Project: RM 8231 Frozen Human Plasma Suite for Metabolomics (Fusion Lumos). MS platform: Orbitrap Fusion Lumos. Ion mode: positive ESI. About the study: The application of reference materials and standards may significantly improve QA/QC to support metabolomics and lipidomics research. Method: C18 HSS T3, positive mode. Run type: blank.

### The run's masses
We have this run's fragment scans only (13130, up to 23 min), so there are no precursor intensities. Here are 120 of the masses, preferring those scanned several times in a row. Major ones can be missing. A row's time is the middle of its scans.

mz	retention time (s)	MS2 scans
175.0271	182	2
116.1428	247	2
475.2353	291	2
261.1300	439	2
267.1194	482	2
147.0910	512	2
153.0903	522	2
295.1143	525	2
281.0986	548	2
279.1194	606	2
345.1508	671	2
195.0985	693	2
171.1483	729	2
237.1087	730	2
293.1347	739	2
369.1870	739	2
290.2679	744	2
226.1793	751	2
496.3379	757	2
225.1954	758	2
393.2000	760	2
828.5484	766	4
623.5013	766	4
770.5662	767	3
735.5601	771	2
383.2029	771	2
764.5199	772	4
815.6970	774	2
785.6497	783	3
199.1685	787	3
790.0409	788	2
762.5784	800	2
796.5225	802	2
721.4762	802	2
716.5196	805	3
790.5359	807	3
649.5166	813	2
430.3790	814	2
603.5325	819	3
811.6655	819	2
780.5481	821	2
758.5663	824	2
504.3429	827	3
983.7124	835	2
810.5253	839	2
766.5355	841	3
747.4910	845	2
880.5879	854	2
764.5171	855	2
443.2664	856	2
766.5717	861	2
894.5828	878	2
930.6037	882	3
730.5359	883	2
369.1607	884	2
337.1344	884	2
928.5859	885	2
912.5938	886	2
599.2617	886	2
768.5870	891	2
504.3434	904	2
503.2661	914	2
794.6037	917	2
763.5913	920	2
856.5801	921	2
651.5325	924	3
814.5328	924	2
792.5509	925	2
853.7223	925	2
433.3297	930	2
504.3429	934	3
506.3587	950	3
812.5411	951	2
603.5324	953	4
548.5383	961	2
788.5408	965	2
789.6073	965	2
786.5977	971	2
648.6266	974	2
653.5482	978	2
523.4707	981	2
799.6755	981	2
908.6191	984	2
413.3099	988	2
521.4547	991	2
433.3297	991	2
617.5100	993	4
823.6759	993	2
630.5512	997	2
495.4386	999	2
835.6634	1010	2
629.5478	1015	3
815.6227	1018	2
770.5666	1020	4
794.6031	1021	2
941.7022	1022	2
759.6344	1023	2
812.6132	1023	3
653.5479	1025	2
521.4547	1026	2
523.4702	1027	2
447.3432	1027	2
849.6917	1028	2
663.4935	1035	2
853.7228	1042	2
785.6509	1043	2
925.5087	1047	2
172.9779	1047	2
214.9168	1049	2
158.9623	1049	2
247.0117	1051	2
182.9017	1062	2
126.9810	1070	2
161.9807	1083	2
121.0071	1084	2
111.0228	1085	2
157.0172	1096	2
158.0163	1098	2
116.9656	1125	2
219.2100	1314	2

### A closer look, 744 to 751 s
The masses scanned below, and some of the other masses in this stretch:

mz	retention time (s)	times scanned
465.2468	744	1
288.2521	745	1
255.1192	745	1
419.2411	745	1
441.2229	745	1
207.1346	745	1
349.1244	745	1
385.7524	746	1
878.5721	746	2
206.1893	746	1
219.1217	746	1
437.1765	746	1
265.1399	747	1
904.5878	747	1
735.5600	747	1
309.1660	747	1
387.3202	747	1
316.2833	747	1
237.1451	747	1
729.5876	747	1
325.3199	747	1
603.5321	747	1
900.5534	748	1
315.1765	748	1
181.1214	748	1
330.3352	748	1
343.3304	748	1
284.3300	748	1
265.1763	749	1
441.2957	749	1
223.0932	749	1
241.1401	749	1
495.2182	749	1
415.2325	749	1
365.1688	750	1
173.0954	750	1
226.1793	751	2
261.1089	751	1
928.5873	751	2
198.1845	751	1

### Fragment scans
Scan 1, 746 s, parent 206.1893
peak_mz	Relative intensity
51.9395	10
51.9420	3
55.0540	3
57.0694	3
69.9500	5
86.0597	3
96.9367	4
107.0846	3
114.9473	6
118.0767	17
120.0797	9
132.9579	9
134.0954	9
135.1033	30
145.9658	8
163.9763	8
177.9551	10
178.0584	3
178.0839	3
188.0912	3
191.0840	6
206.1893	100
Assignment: Ion C14H24N+, likely [M+H]+ of C14H23N; structure open.

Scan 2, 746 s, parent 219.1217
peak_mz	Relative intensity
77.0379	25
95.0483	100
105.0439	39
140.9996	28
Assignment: Tentative composition C10H19O5+. This ion alone may not settle the call. Estimated probability 0.61.
Assigned peaks:
- 77.0379: C6H5+
- 95.0483: C6H7O+

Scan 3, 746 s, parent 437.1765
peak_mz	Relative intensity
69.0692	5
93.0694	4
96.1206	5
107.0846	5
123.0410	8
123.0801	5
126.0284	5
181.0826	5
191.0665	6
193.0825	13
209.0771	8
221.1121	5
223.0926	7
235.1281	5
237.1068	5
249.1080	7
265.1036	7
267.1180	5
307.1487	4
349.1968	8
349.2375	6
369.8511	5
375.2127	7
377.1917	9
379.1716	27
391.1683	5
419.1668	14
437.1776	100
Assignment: Tentative composition C20H30NaO9+. Estimated probability 0.82.
Assigned peaks:
- 69.0692: C5H9+
- 93.0694: C7H9+
- 107.0846: C8H11+
- 123.0410: C5H8NaO2+
- 123.0801: C8H11O+
- 181.0826: C8H14NaO3+
- 191.0665: C9H12NaO3+
- 193.0825: C9H14NaO3+
- 209.0771: C9H14NaO4+
- 223.0926: C10H16NaO4+
- 235.1281: C12H20NaO3+
- 249.1080: C12H18NaO4+ loss of C8H12O5
- 265.1036: C12H18NaO5+ loss of C8H12O4
- 267.1180: C12H20NaO5+ loss of C8H10O4
- 307.1487: C15H24NaO5+ loss of C5H6O4
- 349.1968: C18H30NaO5+ loss of C2O4
- 379.1716: C20H27O7+
- 437.1776: C20H30NaO9+ precursor

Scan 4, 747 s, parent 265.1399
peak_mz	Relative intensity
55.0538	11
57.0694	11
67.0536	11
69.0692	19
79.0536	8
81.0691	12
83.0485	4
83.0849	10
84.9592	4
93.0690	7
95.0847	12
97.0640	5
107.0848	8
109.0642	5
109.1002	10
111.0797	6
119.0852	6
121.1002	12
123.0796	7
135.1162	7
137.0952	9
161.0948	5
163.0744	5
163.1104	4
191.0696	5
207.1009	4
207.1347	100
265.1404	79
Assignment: Small ions: 137.0952 C9H13O+, 135.1162 C10H15+, 123.0796 C8H11O+, 121.1002 C9H13+, 111.0797 C7H11O+, 109.1002 C8H13+, 107.0848 C8H11+, 95.0847 C7H11+, 93.0690 C7H9+, 83.0849 C6H11+, 81.0691 C6H9+, 79.0536 C6H7+, 69.0692 C5H9+, 67.0536 C5H7+, 57.0694 C4H9+, 55.0538 C4H7+.

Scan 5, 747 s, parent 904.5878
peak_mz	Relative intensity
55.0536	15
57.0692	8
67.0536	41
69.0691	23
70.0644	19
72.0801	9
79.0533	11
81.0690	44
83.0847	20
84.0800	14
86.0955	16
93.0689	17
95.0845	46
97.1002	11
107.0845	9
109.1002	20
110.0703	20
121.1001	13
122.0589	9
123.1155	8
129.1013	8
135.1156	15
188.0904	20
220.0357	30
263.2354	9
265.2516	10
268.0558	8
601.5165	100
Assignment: Ion C47H87NO13P+, likely [M+H]+ of C47H86NO13P; structure open. Estimated probability 0.97. Class: Glycerophospholipids.
Assigned peaks:
- 55.0536: C4H7+
- 57.0692: C4H9+
- 67.0536: C5H7+
- 69.0691: C5H9+
- 70.0644: C4H8N+
- 72.0801: C4H10N+
- 79.0533: C6H7+
- 81.0690: C6H9+
- 83.0847: C6H11+
- 84.0800: C5H10N+
- 86.0955: C5H12N+
- 93.0689: C7H9+
- 95.0845: C7H11+
- 97.1002: C7H13+
- 107.0845: C8H11+
- 109.1002: C8H13+
- 121.1001: C9H13+
- 122.0589: C7H8NO+
- 123.1155: C9H15+
- 135.1156: C10H15+
- 188.0904: C8H14NO4+
- 220.0357: C7H11NO5P+
- 263.2354: C18H31O+
- 265.2516: C18H33O+
- 268.0558: C8H15NO7P+
- 601.5165: C39H69O4+
Chance of each structure for C47H86NO13P [M+H]+:
- 21% CCCCCC=CCC=CCCCCCCCC(=O)OC(COC(=O)CCCCCCCC=CCCCCCCCC)COP(=O)(O)OCCNCC1(O)OCC(O)C(O)C1O (in silico)
- 79% other

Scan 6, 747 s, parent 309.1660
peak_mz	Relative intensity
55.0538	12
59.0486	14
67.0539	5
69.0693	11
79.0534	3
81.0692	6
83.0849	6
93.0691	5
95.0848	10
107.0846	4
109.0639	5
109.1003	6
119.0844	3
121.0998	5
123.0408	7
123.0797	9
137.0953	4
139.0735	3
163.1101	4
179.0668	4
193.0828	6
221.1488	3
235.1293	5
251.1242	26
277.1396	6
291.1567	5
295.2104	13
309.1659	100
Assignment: Ion C15H26NaO5+, likely [M+Na]+ of C15H26O5; structure open. Estimated probability 0.92.
Assigned peaks:
- 55.0538: C4H7+
- 59.0486: C3H7O+
- 67.0539: C5H7+
- 69.0693: C5H9+
- 79.0534: C6H7+
- 81.0692: C6H9+
- 83.0849: C6H11+
- 93.0691: C7H9+
- 95.0848: C7H11+
- 107.0846: C8H11+
- 109.0639: C7H9O+
- 109.1003: C8H13+
- 119.0844: C9H11+
- 121.0998: C9H13+ loss of C6H13NaO5
- 123.0408: C5H8NaO2+ loss of C10H18O3
- 123.0797: C8H11O+ loss of C7H15NaO4
- 137.0953: C9H13O+ loss of C6H13NaO4
- 139.0735: C8H11O2+ loss of C7H15NaO3
- 163.1101: C11H15O+
- 179.0668: C8H12NaO3+ loss of C7H14O2
- 193.0828: C9H14NaO3+ loss of C6H12O2
- 221.1488: C12H22NaO2+ loss of C3H4O3
- 235.1293: C12H20NaO3+ loss of C3H6O2
- 251.1242: C12H20NaO4+ loss of C3H6O
- 277.1396: C14H22NaO4+ loss of CH4O
- 309.1659: C15H26NaO5+ precursor

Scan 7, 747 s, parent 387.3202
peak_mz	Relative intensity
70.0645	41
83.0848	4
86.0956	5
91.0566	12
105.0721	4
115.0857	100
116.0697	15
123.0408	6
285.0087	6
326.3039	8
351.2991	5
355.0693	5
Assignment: [M+H]+ of C21H42N2O4; a weak lead is 3-hydroxyhexadecanoyl ornithine, CCCCCCCCCCCCCC(O)CC(=O)NC(CCCN)C(=O)O or something close to it. Estimated probability 0.54. Class: Carboxylic acids and derivatives.
Assigned peaks:
- 70.0645: C4H8N+
- 83.0848: C6H11+
- 86.0956: C5H12N+
- 115.0857: C5H11N2O+
- 116.0697: C5H10NO2+
- 326.3039: C20H40NO2+ loss of CH3NO2
- 351.2991: C21H39N2O2+ loss of 2 H2O

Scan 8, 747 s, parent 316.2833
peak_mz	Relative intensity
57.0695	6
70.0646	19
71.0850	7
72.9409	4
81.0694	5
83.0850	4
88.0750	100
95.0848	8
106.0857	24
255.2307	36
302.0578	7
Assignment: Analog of Lauryl diethanolamide (CCCCCCCCCCCC(=O)N(CCO)CCO); mass difference +28.0313, +C2H4. (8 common, 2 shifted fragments) Formula C18H37NO3, [M+H]+. Reads as C2H4 more (chain two carbons longer, or two methyls). The scaffold is a hypothesis.
Assigned peaks:
- 57.0695: C4H9+
- 70.0646: C4H8N+
- 71.0850: C5H11+
- 81.0694: C6H9+
- 83.0850: C6H11+
- 88.0750: C4H10NO+
- 95.0848: C7H11+
- 106.0857: C4H12NO2+
- 255.2307: C16H31O2+ loss of C2H7NO

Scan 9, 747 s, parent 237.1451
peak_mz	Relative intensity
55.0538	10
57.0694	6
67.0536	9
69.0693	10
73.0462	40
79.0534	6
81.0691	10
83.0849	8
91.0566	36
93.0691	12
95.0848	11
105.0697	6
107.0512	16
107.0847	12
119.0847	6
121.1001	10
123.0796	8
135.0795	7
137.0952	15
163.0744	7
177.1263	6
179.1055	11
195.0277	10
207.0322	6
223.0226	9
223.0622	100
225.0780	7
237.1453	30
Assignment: Reads as siloxane background ion. Estimated probability 0.95.

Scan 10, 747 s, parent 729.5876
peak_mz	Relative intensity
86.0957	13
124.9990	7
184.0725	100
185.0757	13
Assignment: [M+H]+ of SM 36:2;O2, C41H81N2O6P (rule-based lipid annotation).
Assigned peaks:
- 86.0957: C5H12N+
- 124.9990: C2H6O4P+
- 184.0725: C5H15NO4P+

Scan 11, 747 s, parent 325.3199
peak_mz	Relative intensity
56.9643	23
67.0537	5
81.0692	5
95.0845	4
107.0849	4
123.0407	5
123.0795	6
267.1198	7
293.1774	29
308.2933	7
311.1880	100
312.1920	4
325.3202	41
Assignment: Tentative composition C20H41N2O+. This ion alone may not settle the call. Much of the strong signal is not assigned to this ion.

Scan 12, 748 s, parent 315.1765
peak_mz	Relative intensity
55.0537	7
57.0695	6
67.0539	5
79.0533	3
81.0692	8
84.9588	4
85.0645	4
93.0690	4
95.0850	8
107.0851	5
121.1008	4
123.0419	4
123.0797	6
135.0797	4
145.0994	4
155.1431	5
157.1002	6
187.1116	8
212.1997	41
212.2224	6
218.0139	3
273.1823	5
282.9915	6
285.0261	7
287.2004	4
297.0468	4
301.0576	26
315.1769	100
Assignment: Small ions: 157.1002 C12H13+, 135.0797 C9H11O+, 123.0797 C8H11O+, 121.1008 C9H13+, 107.0851 C8H11+, 95.0850 C7H11+, 93.0690 C7H9+, 85.0645 C5H9O+, 81.0692 C6H9+, 79.0533 C6H7+, 67.0539 C5H7+, 57.0695 C4H9+, 55.0537 C4H7+.

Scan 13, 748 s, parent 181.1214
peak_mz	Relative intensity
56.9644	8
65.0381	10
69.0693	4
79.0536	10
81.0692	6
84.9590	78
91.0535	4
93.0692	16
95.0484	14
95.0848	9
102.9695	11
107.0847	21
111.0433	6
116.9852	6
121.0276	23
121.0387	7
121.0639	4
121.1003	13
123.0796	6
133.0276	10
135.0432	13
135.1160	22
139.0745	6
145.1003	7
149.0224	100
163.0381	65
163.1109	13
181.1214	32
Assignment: Composition C11H17O2+; not identified further. This scan alone may not settle the call. Much of the strong signal is not assigned to this ion.

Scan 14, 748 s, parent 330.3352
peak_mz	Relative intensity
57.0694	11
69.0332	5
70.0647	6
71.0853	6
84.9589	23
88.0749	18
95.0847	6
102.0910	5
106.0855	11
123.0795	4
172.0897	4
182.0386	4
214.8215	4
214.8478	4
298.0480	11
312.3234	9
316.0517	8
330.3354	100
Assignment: Ion C20H44NO2+, likely [M+H]+ of C20H43NO2; structure open. Estimated probability 0.70.
Assigned peaks:
- 57.0694: C4H9+
- 69.0332: C4H5O+
- 70.0647: C4H8N+
- 71.0853: C5H11+
- 88.0749: C4H10NO+
- 95.0847: C7H11+
- 102.0910: C5H12NO+
- 106.0855: C4H12NO2+
- 312.3234: C20H42NO+ loss of H2O
- 330.3354: C20H44NO2+ precursor
Chance of each structure:
- 35% 2-[hexadecyl(2-hydroxyethyl)amino]ethanol, CCCCCCCCCCCCCCCCN(CCO)CCO as [M+H]+
- 6% eicosanoate, CCCCCCCCCCCCCCCCCCCC(=O)O as [M+NH4]+
- 59% other

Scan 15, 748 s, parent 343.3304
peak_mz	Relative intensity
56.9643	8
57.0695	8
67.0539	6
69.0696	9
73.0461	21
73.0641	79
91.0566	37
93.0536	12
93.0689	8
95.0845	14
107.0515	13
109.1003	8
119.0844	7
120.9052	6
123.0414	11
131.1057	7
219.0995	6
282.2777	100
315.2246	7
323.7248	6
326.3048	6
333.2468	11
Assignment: Tentative composition C20H43N2O2+. Estimated probability 0.76.
Assigned peaks:
- 57.0695: C4H9+
- 67.0539: C5H7+
- 69.0696: C5H9+
- 73.0641: C4H9O+
- 93.0689: C7H9+
- 95.0845: C7H11+
- 109.1003: C8H13+
- 119.0844: C9H11+
- 131.1057: C7H15O2+
- 282.2777: C18H36NO+ loss of C2H7NO

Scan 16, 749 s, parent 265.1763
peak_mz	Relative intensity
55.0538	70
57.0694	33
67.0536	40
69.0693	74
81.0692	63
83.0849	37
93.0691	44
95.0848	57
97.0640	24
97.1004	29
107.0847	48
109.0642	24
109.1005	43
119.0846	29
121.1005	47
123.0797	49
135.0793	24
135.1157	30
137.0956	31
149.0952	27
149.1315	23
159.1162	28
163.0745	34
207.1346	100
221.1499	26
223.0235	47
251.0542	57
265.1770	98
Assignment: Ion C14H26NaO3+, likely [M+Na]+ of C14H26O3; structure open. This ion alone may not settle the call. Estimated probability 0.81.
Assigned peaks:
- 55.0538: C4H7+
- 57.0694: C4H9+
- 67.0536: C5H7+ loss of C9H19NaO3
- 69.0693: C5H9+ loss of C9H17NaO3
- 81.0692: C6H9+ loss of C8H17NaO3
- 83.0849: C6H11+ loss of C8H15NaO3
- 93.0691: C7H9+
- 95.0848: C7H11+ loss of C7H15NaO3
- 97.0640: C6H9O+ loss of C8H17NaO2
- 97.1004: C7H13+ loss of C7H13NaO3
- 107.0847: C8H11+
- 109.0642: C7H9O+
- 109.1005: C8H13+ loss of C6H13NaO3
- 119.0846: C9H11+
- 121.1005: C9H13+
- 123.0797: C8H11O+
- 135.0793: C9H11O+
- 135.1157: C10H15+
- 137.0956: C9H13O+
- 149.1315: C11H17+
- 159.1162: C12H15+
- 207.1346: C11H20NaO2+ loss of C3H6O
- 221.1499: C12H22NaO2+ loss of C2H4O
- 265.1770: C14H26NaO3+ precursor

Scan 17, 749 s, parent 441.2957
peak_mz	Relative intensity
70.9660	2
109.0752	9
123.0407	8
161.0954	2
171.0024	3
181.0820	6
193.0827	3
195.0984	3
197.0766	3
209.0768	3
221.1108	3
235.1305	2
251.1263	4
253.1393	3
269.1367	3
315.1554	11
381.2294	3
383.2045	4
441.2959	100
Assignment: Ion C26H42NaO4+, likely [M+Na]+ of C26H42O4; structure open. Estimated probability 0.76. Class: Benzene and substituted derivatives.
Assigned peaks:
- 123.0407: C5H8NaO2+
- 161.0954: C11H13O+
- 181.0820: C8H14NaO3+
- 193.0827: C9H14NaO3+
- 195.0984: C9H16NaO3+
- 197.0766: C8H14NaO4+
- 209.0768: C9H14NaO4+
- 235.1305: C14H19O3+
- 251.1263: C14H19O4+ loss of C12H23Na
- 253.1393: C12H22NaO4+ loss of C14H20
- 315.1554: C17H24NaO4+ loss of C9H18
- 441.2959: C26H42NaO4+ precursor
Chance of each structure for C26H42O4 [M+Na]+:
- 39% Diisononyl phthalate, CC(C)CCCCCCOC(=O)c1ccccc1C(=O)OCCCCCCC(C)C
- 6% Bis(3,5,5-trimethylhexyl) phthalate, CC(CCOC(=O)c1ccccc1C(=O)OCCC(C)CC(C)(C)C)CC(C)(C)C
- 5% bis(2-ethylheptyl) benzene-1,2-dicarboxylate, CCCCCC(CC)COC(=O)c1ccccc1C(=O)OCC(CC)CCCCC
- 50% other

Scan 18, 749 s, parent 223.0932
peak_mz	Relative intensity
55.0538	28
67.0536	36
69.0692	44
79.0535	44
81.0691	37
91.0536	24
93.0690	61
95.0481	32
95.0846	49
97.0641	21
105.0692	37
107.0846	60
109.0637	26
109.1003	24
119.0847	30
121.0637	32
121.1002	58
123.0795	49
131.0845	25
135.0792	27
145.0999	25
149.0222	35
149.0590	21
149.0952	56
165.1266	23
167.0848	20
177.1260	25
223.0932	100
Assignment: Tentative composition C10H16NaO4+. This ion alone may not settle the call. Estimated probability 0.59.
Assigned peaks:
- 55.0538: C4H7+ loss of C6H9NaO4
- 67.0536: C5H7+ loss of C5H9NaO4
- 69.0692: C5H9+ loss of C5H7NaO4
- 79.0535: C6H7+ loss of C4H9NaO4
- 81.0691: C6H9+ loss of C4H7NaO4
- 91.0536: C7H7+
- 93.0690: C7H9+ loss of C3H7NaO4
- 95.0481: C6H7O+ loss of C4H9NaO3
- 95.0846: C7H11+ loss of C3H5NaO4
- 97.0641: C6H9O+ loss of C4H7NaO3
- 105.0692: C8H9+
- 107.0846: C8H11+ loss of C2H5NaO4
- 109.0637: C7H9O+ loss of C3H7NaO3
- 109.1003: C8H13+ loss of C2H3NaO4
- 119.0847: C9H11+
- 121.0637: C8H9O+
- 121.1002: C9H13+ loss of CH3NaO4
- 123.0795: C8H11O+ loss of C2H5NaO3
- 131.0845: C10H11+
- 135.0792: C9H11O+
- 149.0590: C9H9O2+
- 149.0952: C10H13O+
- 223.0932: C10H16NaO4+ precursor

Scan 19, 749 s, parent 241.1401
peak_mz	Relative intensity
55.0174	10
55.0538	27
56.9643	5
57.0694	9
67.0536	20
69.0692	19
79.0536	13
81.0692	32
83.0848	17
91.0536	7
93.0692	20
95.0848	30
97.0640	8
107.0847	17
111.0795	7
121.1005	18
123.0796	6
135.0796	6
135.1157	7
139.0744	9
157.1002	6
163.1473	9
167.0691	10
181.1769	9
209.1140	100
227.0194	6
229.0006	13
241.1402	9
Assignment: Ion C11H22NaO4+, likely [M+Na]+ of C11H22O4; structure open. Estimated probability 0.73.
Assigned peaks:
- 55.0174: C3H3O+
- 55.0538: C4H7+ loss of C7H15NaO4
- 57.0694: C4H9+ loss of C7H13NaO4
- 67.0536: C5H7+
- 69.0692: C5H9+ loss of C6H13NaO4
- 79.0536: C6H7+
- 81.0692: C6H9+
- 83.0848: C6H11+ loss of C5H11NaO4
- 91.0536: C7H7+
- 93.0692: C7H9+
- 95.0848: C7H11+
- 97.0640: C6H9O+
- 107.0847: C8H11+
- 111.0795: C7H11O+
- 121.1005: C9H13+
- 123.0796: C8H11O+
- 135.0796: C9H11O+
- 135.1157: C10H15+
- 139.0744: C8H11O2+
- 209.1140: C10H18NaO3+ loss of CH4O
- 241.1402: C11H22NaO4+ precursor

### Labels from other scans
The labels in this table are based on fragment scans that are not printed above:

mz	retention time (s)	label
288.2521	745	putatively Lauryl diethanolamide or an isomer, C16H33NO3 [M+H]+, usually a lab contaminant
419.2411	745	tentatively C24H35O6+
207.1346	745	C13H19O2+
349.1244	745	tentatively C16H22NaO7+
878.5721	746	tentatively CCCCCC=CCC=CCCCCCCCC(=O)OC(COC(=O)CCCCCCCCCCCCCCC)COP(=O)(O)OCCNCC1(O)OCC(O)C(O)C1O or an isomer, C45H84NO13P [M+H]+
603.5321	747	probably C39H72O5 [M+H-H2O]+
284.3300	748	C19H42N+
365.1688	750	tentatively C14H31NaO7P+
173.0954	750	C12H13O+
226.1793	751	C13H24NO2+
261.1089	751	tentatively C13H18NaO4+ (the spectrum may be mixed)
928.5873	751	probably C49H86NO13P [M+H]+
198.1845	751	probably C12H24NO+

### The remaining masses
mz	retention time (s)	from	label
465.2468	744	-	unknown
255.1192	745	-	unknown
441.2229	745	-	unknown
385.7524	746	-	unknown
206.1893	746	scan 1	probably C14H23N [M+H]+
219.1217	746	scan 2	tentatively C10H19O5+
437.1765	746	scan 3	tentatively C20H30NaO9+
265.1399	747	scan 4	unknown
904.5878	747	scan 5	probably C47H86NO13P [M+H]+
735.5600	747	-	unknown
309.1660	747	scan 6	probably C15H26O5 [M+Na]+
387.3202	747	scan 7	tentatively 3-hydroxyhexadecanoyl ornithine or an isomer, C21H42N2O4 [M+H]+
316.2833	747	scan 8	probably C18H37NO3 [M+H]+
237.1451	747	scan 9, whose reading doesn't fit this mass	unknown
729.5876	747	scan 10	SM 36:2;O2, C41H81N2O6P [M+H]+
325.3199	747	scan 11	tentatively C20H41N2O+ (the spectrum may be mixed)
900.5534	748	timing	probably [M+Na]+ of the molecule that gives 878.5721 (C45H84NO13P)
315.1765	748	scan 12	unknown
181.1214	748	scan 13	probably C11H17O2+ (the spectrum may be mixed)
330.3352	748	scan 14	probably C20H43NO2 [M+H]+
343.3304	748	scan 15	tentatively C20H43N2O2+
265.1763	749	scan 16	probably C14H26O3 [M+Na]+
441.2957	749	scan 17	probably C26H42O4 [M+Na]+
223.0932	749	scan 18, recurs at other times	tentatively C10H16NaO4+ (perhaps background, or a peak's tail)
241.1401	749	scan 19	probably C11H22O4 [M+Na]+
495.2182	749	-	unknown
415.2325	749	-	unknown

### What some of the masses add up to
- At 746 s, 2 masses probably come from one molecule, tentatively CCCCCC=CCC=CCCCCCCCC(=O)OC(COC(=O)CCCCCCCCCCCCCCC)COP(=O)(O)OCCNCC1(O)OCC(O)C(O)C1O or an isomer (C45H84NO13P): 878.5721 [M+H]+ and 900.5534 [M+Na]+.